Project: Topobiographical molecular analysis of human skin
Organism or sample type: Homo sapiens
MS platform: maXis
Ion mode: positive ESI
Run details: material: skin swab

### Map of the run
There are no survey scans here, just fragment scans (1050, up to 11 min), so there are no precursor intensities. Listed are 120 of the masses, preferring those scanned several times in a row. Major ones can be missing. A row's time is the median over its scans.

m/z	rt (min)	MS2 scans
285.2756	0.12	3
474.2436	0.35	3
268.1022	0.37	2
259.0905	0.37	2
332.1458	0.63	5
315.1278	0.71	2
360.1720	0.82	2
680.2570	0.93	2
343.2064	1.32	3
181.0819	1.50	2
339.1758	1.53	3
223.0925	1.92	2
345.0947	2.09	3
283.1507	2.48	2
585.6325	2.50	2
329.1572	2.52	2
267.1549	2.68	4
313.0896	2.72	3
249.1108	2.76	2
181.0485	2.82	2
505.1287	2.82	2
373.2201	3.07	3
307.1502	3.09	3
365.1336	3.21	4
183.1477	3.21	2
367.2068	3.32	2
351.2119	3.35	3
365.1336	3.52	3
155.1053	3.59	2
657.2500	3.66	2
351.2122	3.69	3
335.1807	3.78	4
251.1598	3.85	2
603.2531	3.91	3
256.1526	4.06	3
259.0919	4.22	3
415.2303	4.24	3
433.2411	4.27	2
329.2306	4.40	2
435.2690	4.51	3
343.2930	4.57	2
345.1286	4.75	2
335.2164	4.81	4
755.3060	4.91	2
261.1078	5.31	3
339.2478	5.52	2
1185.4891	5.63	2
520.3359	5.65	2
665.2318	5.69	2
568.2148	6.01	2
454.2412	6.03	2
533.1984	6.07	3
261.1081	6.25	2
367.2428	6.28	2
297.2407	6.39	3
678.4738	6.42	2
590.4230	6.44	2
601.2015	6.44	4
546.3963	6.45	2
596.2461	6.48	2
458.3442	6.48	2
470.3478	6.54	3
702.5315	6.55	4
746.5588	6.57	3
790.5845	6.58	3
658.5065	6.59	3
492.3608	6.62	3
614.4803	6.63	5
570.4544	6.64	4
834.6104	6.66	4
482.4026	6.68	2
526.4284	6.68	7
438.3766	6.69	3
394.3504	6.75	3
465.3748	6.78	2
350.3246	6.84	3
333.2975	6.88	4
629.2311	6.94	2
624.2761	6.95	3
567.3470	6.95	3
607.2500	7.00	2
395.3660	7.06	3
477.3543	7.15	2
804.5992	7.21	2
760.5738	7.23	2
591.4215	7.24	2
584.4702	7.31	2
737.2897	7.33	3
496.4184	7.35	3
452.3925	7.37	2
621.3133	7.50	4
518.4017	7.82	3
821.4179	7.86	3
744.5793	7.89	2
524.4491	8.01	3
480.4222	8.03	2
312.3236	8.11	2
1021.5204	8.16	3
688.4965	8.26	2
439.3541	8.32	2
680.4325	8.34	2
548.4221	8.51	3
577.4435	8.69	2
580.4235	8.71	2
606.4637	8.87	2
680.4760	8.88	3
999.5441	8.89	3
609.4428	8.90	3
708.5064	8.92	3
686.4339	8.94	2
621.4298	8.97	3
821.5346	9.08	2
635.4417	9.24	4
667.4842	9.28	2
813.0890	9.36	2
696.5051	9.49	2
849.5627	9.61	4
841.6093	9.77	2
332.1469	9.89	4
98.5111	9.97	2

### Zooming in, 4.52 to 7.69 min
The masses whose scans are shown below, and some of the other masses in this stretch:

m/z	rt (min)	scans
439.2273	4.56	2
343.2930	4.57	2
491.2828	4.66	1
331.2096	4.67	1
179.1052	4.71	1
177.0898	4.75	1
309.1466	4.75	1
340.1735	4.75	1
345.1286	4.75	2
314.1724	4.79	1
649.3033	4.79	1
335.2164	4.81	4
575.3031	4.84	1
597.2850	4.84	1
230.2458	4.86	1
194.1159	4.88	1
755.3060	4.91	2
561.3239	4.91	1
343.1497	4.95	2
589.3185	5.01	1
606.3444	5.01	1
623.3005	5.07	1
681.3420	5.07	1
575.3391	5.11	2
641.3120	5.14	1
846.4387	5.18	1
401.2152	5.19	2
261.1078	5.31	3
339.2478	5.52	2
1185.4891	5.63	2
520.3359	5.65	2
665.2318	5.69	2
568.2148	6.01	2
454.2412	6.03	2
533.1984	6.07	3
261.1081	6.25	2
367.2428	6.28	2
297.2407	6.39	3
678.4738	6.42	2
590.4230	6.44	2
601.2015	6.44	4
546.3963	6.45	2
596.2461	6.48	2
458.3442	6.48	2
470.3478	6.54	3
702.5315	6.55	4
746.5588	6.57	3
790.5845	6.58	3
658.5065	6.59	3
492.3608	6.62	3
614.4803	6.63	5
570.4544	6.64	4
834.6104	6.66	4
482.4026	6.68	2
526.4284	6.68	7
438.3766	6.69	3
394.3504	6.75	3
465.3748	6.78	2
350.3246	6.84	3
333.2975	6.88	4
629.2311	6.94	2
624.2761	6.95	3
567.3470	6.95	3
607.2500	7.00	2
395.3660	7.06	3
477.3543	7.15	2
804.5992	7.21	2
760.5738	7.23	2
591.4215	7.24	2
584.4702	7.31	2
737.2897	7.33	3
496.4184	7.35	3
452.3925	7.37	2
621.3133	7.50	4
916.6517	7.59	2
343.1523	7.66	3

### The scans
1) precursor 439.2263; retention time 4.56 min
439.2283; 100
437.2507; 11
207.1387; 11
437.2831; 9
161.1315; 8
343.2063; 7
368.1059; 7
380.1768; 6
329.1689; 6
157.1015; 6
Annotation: Best ion formula, uncertain: C21H36NaO8+. This ion alone may not settle the call. Confidence 0.69.
Assigned peaks: 439.2283: C21H36NaO8+ (precursor); 207.1387: C13H19O2+; 161.1315: C12H17+; 157.1015: C12H13+

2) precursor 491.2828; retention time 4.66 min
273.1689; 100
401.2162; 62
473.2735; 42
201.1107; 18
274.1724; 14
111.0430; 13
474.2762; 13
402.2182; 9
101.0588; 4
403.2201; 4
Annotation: Tentatively O=C(CCCCC(=O)OCCCCOC(=O)CCCCC(=O)OCCCCO)OCCCCO (C24H42O10, [M+H]+). Confidence 0.63.
Ranked candidates for C24H42O10 [M+H]+: O=C(CCCCC(=O)OCCCCOC(=O)CCCCC(=O)OCCCCO)OCCCCO, p=0.63; none of these, p=0.37
Assigned peaks: 473.2735: C24H41O9+ loss of H2O; 401.2162: C20H33O8+ loss of C4H10O2; 273.1689: C14H25O5+; 201.1107: C10H17O4+; 111.0430: C6H7O2+; 101.0588: C5H9O2+

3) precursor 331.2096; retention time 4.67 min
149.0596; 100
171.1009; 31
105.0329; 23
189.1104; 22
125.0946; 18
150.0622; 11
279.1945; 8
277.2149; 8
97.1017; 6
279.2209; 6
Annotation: Best ion formula, uncertain: C17H31O6+. Confidence 0.70.
Ranked candidates for C17H30O6 [M+H]+: O=C(O)CCCCCCCOC(=O)CCCCCCCC(=O)O (in silico), p=0.10; none of these, p=0.90
Assigned peaks: 189.1104: C9H17O4+ loss of C8H14O2; 171.1009: C9H15O3+ loss of C8H16O3; 149.0596: C9H9O2+; 125.0946: C8H13O+; 105.0329: C7H5O+; 97.1017: C7H13+

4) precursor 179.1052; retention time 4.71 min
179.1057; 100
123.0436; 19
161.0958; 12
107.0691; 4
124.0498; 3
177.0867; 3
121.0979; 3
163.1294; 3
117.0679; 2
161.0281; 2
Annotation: Best ion formula, uncertain: C11H15O2+. Confidence 0.86.
Ranked candidates for C11H14O2 [M+H]+: Butyl benzoate, CCCCOC(=O)c1ccccc1, p=0.10; 2,2-dimethyl-7,8-dihydro-3H-chromen-4-one, CC1(C)CC(=O)C2=C(CCC=C2)O1, p=0.04; Isobutyl benzoate, CC(C)COC(=O)c1ccccc1, p=0.04; none of these, p=0.82
Assigned peaks: 179.1057: C11H15O2+ (precursor); 161.0958: C11H13O+ loss of H2O; 123.0436: C7H7O2+ loss of C4H8; 117.0679: C9H9+ loss of C2H6O2

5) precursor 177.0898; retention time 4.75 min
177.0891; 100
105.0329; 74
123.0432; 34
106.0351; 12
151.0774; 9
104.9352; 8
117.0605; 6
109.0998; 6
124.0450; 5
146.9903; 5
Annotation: Best ion formula, uncertain: C11H13O2+. Possibly formed in the source. Confidence 0.51.
Assigned peaks: 177.0891: C11H13O2+ (precursor); 123.0432: C7H7O2+ loss of C4H6; 105.0329: C7H5O+ loss of C4H8O

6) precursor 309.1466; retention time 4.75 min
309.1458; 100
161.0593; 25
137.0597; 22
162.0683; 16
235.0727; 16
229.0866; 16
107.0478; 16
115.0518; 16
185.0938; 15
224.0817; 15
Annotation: Best ion formula, uncertain: C20H21O3+. This scan alone may not settle the call. Confidence 0.71.
Assigned peaks: 309.1458: C20H21O3+ (precursor); 235.0727: C16H11O2+ loss of C4H10O; 229.0866: C14H13O3+ loss of C6H8; 185.0938: C13H13O+ loss of C7H8O2; 161.0593: C10H9O2+ loss of C10H12O; 137.0597: C8H9O2+ loss of C12H12O; 115.0518: C9H7+ loss of C11H14O3; 107.0478: C7H7O+

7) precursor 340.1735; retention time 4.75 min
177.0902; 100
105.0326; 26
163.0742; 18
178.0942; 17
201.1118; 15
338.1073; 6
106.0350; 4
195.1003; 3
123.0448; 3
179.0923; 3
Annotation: C17H26NO6+; most likely C17H22O6 as [M+NH4]+. No structure assigned. Confidence 0.87.
Assigned peaks: 201.1118: C10H17O4+ loss of C7H9NO2; 177.0902: C11H13O2+ loss of C6H13NO4; 163.0742: C10H11O2+ loss of C7H15NO4; 105.0326: C7H5O+

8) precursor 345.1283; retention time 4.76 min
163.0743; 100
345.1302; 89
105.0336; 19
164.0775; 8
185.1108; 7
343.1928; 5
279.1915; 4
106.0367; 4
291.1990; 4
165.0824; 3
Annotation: Elutes with scan 7, and together they fit one molecule, C17H22O6, as [M+NH4]+ there and [M+Na]+ here. The ion is then C17H22NaO6+.
Assigned peaks: 345.1302: C17H22NaO6+ (precursor); 163.0743: C10H11O2+ loss of C7H11NaO4; 105.0336: C7H5O+

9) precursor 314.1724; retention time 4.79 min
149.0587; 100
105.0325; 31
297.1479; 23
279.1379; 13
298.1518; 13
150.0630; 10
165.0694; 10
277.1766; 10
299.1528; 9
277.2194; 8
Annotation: Best ion formula, uncertain: C19H24NO3+. This scan alone may not settle the call. Confidence 0.75.
Assigned peaks: 297.1479: C19H21O3+ loss of NH3; 279.1379: C19H19O2+ loss of H2O + NH3; 165.0694: C13H9+ loss of C6H15NO3; 149.0587: C9H9O2+ loss of C10H15NO; 105.0325: C7H5O+

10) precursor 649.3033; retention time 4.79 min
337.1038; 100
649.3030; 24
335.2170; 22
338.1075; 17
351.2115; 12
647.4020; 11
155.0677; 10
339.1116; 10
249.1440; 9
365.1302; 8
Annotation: Best ion formula, uncertain: C30H49O15+. This ion alone may not settle the call. Confidence 0.70.
Assigned peaks: 649.3030: C30H49O15+ (precursor); 365.1302: C11H25O13+; 339.1116: C27H15+; 337.1038: C20H17O5+; 335.2170: C20H31O4+; 155.0677: C8H11O3+

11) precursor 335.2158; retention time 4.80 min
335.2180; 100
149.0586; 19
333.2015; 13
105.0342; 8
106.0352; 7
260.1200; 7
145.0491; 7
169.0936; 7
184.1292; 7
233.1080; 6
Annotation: Best ion formula, uncertain: C18H32NaO4+. This ion alone may not settle the call.

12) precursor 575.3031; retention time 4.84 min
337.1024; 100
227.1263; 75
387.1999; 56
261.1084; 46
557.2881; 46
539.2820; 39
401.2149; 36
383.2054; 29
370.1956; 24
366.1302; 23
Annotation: The ion is C28H47O12+. This scan alone may not settle the call. Confidence 0.91.
Assigned peaks: 557.2881: C28H45O11+ loss of H2O; 539.2820: C28H43O10+ loss of 2 H2O; 401.2149: C20H33O8+ loss of C8H14O4; 387.1999: C19H31O8+ loss of C9H16O4; 383.2054: C20H31O7+ loss of C8H16O5; 261.1084: C15H17O4+; 227.1263: C12H19O4+

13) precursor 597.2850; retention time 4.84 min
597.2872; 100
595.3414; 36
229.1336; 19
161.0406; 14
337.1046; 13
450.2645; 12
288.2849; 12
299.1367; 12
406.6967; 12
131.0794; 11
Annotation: The ion is C28H46NaO12+. This ion alone may not settle the call.

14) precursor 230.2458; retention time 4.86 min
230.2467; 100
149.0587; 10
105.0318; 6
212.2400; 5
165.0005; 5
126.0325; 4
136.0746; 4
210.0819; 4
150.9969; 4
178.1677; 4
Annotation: Best ion formula, uncertain: C14H32NO+. This scan alone may not settle the call.

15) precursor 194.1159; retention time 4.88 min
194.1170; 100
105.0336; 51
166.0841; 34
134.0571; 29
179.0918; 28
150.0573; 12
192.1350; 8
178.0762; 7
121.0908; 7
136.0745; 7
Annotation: Best ion formula, uncertain: C11H16NO2+. This scan alone may not settle the call.

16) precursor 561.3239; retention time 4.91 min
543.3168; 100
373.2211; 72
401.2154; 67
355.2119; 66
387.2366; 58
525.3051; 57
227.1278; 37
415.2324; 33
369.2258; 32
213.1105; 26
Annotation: Best ion formula, uncertain: C28H49O11+.
Assigned peaks: 543.3168: C28H47O10+ loss of H2O; 525.3051: C28H45O9+ loss of 2 H2O; 415.2324: C21H35O8+ loss of C7H14O3; 401.2154: C20H33O8+ loss of C8H16O3; 387.2366: C20H35O7+ loss of C8H14O4; 373.2211: C19H33O7+ loss of C9H16O4; 369.2258: C20H33O6+ loss of C8H16O5; 355.2119: C19H31O6+; 227.1278: C12H19O4+; 213.1105: C11H17O4+

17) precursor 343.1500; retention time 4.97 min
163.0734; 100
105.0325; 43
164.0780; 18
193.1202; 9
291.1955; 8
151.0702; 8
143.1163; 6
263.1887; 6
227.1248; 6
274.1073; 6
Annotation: [M+H]+ of C20H22O5; a weak lead is Di(propylene glycol) dibenzoate, CC(COCC(C)OC(=O)c1ccccc1)OC(=O)c1ccccc1 or something close to it. This scan alone may not settle the call. Confidence 0.52.
Ranked candidates for C20H22O5 [M+H]+: Di(propylene glycol) dibenzoate, CC(COCC(C)OC(=O)c1ccccc1)OC(=O)c1ccccc1, p=0.34; 2-(2-benzoyloxypropoxy)propyl benzoate, CC(COC(=O)c1ccccc1)OCC(C)OC(=O)c1ccccc1, p=0.19; 3-(3-benzoyloxypropoxy)propyl benzoate, O=C(OCCCOCCCOC(=O)c1ccccc1)c1ccccc1, p=0.10; 3-(2-benzoyloxypropoxy)propyl benzoate, CC(COCCCOC(=O)c1ccccc1)OC(=O)c1ccccc1, p=0.03; none of these, p=0.34
Assigned peaks: 227.1248: C12H19O4+ loss of C8H4O; 193.1202: C12H17O2+ loss of C8H6O3; 163.0734: C10H11O2+ loss of C10H12O3; 105.0325: C7H5O+

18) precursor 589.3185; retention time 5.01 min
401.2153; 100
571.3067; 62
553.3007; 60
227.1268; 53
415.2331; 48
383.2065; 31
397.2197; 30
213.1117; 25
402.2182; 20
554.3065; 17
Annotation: Best ion formula, uncertain: C29H49O12+.
Assigned peaks: 571.3067: C29H47O11+ loss of H2O; 553.3007: C29H45O10+ loss of 2 H2O; 415.2331: C21H35O8+ loss of C8H14O4; 401.2153: C20H33O8+ loss of C9H16O4; 397.2197: C21H33O7+ loss of C8H16O5; 383.2065: C20H31O7+; 227.1268: C12H19O4+; 213.1117: C11H17O4+

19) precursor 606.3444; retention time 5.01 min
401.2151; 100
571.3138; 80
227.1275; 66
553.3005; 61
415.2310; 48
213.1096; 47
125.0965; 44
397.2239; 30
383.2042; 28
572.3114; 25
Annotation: Best ion formula, uncertain: C29H52NO12+.
Assigned peaks: 571.3138: C29H47O11+ loss of H2O + NH3; 553.3005: C29H45O10+ loss of 2 H2O + NH3; 415.2310: C21H35O8+ loss of C8H17NO4; 401.2151: C20H33O8+; 397.2239: C21H33O7+; 383.2042: C20H31O7+; 227.1275: C12H19O4+; 213.1096: C11H17O4+; 125.0965: C8H13O+

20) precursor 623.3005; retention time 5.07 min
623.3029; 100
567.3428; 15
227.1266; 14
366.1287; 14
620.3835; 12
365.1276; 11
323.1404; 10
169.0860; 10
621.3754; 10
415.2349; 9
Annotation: Best ion formula, uncertain: C30H48NaO12+. This ion alone may not settle the call. Confidence 0.64.
Assigned peaks: 623.3029: C30H48NaO12+ (precursor); 415.2349: C21H35O8+; 169.0860: C9H13O3+

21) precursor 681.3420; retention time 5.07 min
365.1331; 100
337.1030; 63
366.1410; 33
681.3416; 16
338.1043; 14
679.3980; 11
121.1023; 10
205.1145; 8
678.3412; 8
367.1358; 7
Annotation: Best ion formula, uncertain: C33H54NaO13+. This ion alone may not settle the call. Confidence 0.66.
Assigned peaks: 681.3416: C33H54NaO13+ (precursor); 121.1023: C9H13+

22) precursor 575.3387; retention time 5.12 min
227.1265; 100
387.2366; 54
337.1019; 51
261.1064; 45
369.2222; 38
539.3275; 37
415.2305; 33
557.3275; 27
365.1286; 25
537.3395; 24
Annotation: Best ion formula, uncertain: C29H51O11+. This scan alone may not settle the call.

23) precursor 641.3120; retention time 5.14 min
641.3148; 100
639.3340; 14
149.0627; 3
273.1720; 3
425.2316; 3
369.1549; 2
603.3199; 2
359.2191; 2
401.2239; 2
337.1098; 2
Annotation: Best ion formula, uncertain: C30H50NaO13+. This ion alone may not settle the call.

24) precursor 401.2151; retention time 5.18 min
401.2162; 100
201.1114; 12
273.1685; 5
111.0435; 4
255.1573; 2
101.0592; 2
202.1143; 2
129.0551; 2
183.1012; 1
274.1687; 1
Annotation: Best ion formula, uncertain: C20H33O8+. Confidence 0.86.
Assigned peaks: 401.2162: C20H33O8+ (precursor); 273.1685: C14H25O5+ loss of C6H8O3; 255.1573: C14H23O4+ loss of C6H10O4; 201.1114: C10H17O4+; 183.1012: C10H15O3+; 129.0551: C6H9O3+; 111.0435: C6H7O2+; 101.0592: C5H9O2+

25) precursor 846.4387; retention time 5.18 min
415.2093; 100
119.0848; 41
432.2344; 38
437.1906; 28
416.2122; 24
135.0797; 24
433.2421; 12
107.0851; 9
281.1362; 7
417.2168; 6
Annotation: Best ion formula, uncertain: C48H64NO12+. This ion alone may not settle the call. Confidence 0.73.
Assigned peaks: 433.2421: C21H37O9+; 415.2093: C24H31O6+; 281.1362: C15H21O5+; 135.0797: C9H11O+; 119.0848: C9H11+; 107.0851: C8H11+

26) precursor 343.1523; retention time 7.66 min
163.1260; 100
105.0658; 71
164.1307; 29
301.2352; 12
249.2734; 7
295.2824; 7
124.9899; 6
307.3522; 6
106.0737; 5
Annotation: The ion is C20H23O5+. This scan alone may not settle the call. Much of the strong signal is not assigned to this ion.

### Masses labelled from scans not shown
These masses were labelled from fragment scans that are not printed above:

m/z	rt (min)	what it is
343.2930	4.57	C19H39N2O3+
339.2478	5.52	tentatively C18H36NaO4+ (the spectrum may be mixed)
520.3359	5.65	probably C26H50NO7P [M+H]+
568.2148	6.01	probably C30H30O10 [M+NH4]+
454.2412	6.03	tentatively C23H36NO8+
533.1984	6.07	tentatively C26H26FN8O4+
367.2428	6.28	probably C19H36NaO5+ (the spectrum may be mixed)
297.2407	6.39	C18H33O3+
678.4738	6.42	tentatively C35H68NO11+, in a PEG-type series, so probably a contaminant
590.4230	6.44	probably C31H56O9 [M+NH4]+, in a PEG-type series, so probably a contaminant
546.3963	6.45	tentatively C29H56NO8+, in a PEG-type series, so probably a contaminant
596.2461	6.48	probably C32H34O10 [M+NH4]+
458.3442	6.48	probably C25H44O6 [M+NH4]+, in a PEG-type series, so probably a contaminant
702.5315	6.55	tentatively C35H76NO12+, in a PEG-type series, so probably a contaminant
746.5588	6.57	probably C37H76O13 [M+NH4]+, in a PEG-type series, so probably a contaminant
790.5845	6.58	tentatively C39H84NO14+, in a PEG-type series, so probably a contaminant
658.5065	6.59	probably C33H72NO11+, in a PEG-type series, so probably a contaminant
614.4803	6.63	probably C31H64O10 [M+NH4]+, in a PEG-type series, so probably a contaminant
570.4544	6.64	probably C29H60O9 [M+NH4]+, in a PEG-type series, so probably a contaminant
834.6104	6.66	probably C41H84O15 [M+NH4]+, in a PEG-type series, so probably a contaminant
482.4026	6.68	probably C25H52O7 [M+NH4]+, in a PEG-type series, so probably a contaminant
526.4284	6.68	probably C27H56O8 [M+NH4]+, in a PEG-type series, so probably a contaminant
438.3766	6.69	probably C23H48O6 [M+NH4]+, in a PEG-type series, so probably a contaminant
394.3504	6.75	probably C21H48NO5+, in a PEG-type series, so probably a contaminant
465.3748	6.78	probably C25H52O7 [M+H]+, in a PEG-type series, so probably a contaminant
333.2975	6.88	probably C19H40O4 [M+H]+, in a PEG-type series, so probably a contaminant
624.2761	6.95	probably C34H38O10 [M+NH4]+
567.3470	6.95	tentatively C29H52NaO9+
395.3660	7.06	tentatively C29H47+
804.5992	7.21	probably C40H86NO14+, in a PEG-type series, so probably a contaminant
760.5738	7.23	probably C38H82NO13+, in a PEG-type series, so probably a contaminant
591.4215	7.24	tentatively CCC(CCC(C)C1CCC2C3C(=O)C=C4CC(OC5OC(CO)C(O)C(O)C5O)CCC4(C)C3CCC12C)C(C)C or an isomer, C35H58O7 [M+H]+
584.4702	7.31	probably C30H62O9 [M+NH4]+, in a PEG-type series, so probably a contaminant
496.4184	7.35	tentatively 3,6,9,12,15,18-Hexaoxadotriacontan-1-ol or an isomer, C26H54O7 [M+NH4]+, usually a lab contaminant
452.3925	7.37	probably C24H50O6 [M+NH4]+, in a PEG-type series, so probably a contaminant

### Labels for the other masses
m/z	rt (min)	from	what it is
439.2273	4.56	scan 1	tentatively C21H36NaO8+
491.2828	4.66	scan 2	tentatively O=C(CCCCC(=O)OCCCCOC(=O)CCCCC(=O)OCCCCO)OCCCCO, C24H42O10 [M+H]+, usually a lab contaminant
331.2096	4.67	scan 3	tentatively C17H31O6+
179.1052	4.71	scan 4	tentatively C11H15O2+
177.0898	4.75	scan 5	tentatively C11H13O2+
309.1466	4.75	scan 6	tentatively C20H21O3+
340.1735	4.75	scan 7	probably C17H22O6 [M+NH4]+
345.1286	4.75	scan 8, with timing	probably [M+Na]+ of the molecule that gives 340.1735 (C17H22O6)
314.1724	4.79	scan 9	tentatively C19H24NO3+
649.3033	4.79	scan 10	tentatively C30H49O15+
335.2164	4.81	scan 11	tentatively C18H32NaO4+
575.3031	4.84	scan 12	probably C28H47O12+
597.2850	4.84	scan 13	probably C28H46NaO12+
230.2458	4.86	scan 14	tentatively C14H32NO+
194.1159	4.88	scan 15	tentatively C11H16NO2+
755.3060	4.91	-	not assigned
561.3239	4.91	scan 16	tentatively C28H49O11+
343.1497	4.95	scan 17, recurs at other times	tentatively Di(propylene glycol) dibenzoate or an isomer, C20H22O5 [M+H]+, usually a lab contaminant (perhaps background, or a peak's tail)
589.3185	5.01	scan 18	tentatively C29H49O12+
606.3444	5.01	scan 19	tentatively C29H52NO12+
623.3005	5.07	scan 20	tentatively C30H48NaO12+
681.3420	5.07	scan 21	tentatively C33H54NaO13+
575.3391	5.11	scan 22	tentatively C29H51O11+
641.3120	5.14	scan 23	tentatively C30H50NaO13+
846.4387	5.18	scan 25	tentatively C48H64NO12+
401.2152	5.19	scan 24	tentatively C20H33O8+
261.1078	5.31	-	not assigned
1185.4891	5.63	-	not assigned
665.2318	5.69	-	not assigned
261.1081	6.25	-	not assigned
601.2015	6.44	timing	probably [M+Na]+ of the molecule that gives 596.2461 (C32H34O10)
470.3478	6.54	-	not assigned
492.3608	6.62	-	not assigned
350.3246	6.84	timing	probably [M+NH4]+ of the molecule that gives 333.2975 (C19H40O4), in a PEG-type series, so probably a contaminant
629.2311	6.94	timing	probably [M+Na]+ of the molecule that gives 624.2761 (C34H38O10)
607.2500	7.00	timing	probably [M+H]+ of the molecule that gives 624.2761 (C34H38O10)
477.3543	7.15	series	likely an ethoxylated polymer, one of a series with steps of C2H4O
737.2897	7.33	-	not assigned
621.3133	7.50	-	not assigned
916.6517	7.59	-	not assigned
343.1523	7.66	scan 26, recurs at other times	probably C20H23O5+ (the spectrum may be mixed) (perhaps background, or a peak's tail)

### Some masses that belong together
- At 4.75 min, 2 masses probably come from one molecule, C17H22O6: 340.1735 [M+NH4]+ and 345.1286 [M+Na]+.
- At 6.48 min, 2 masses probably come from one molecule, C32H34O10: 596.2461 [M+NH4]+ and 601.2015 [M+Na]+.
- At 6.88 min, 2 masses probably come from one molecule, C19H40O4, in a PEG-type series, so probably a contaminant: 333.2975 [M+H]+ and 350.3246 [M+NH4]+.
- At 6.95 min, 3 masses probably come from one molecule, C34H38O10: 624.2761 [M+NH4]+, 607.2500 [M+H]+ and 629.2311 [M+Na]+.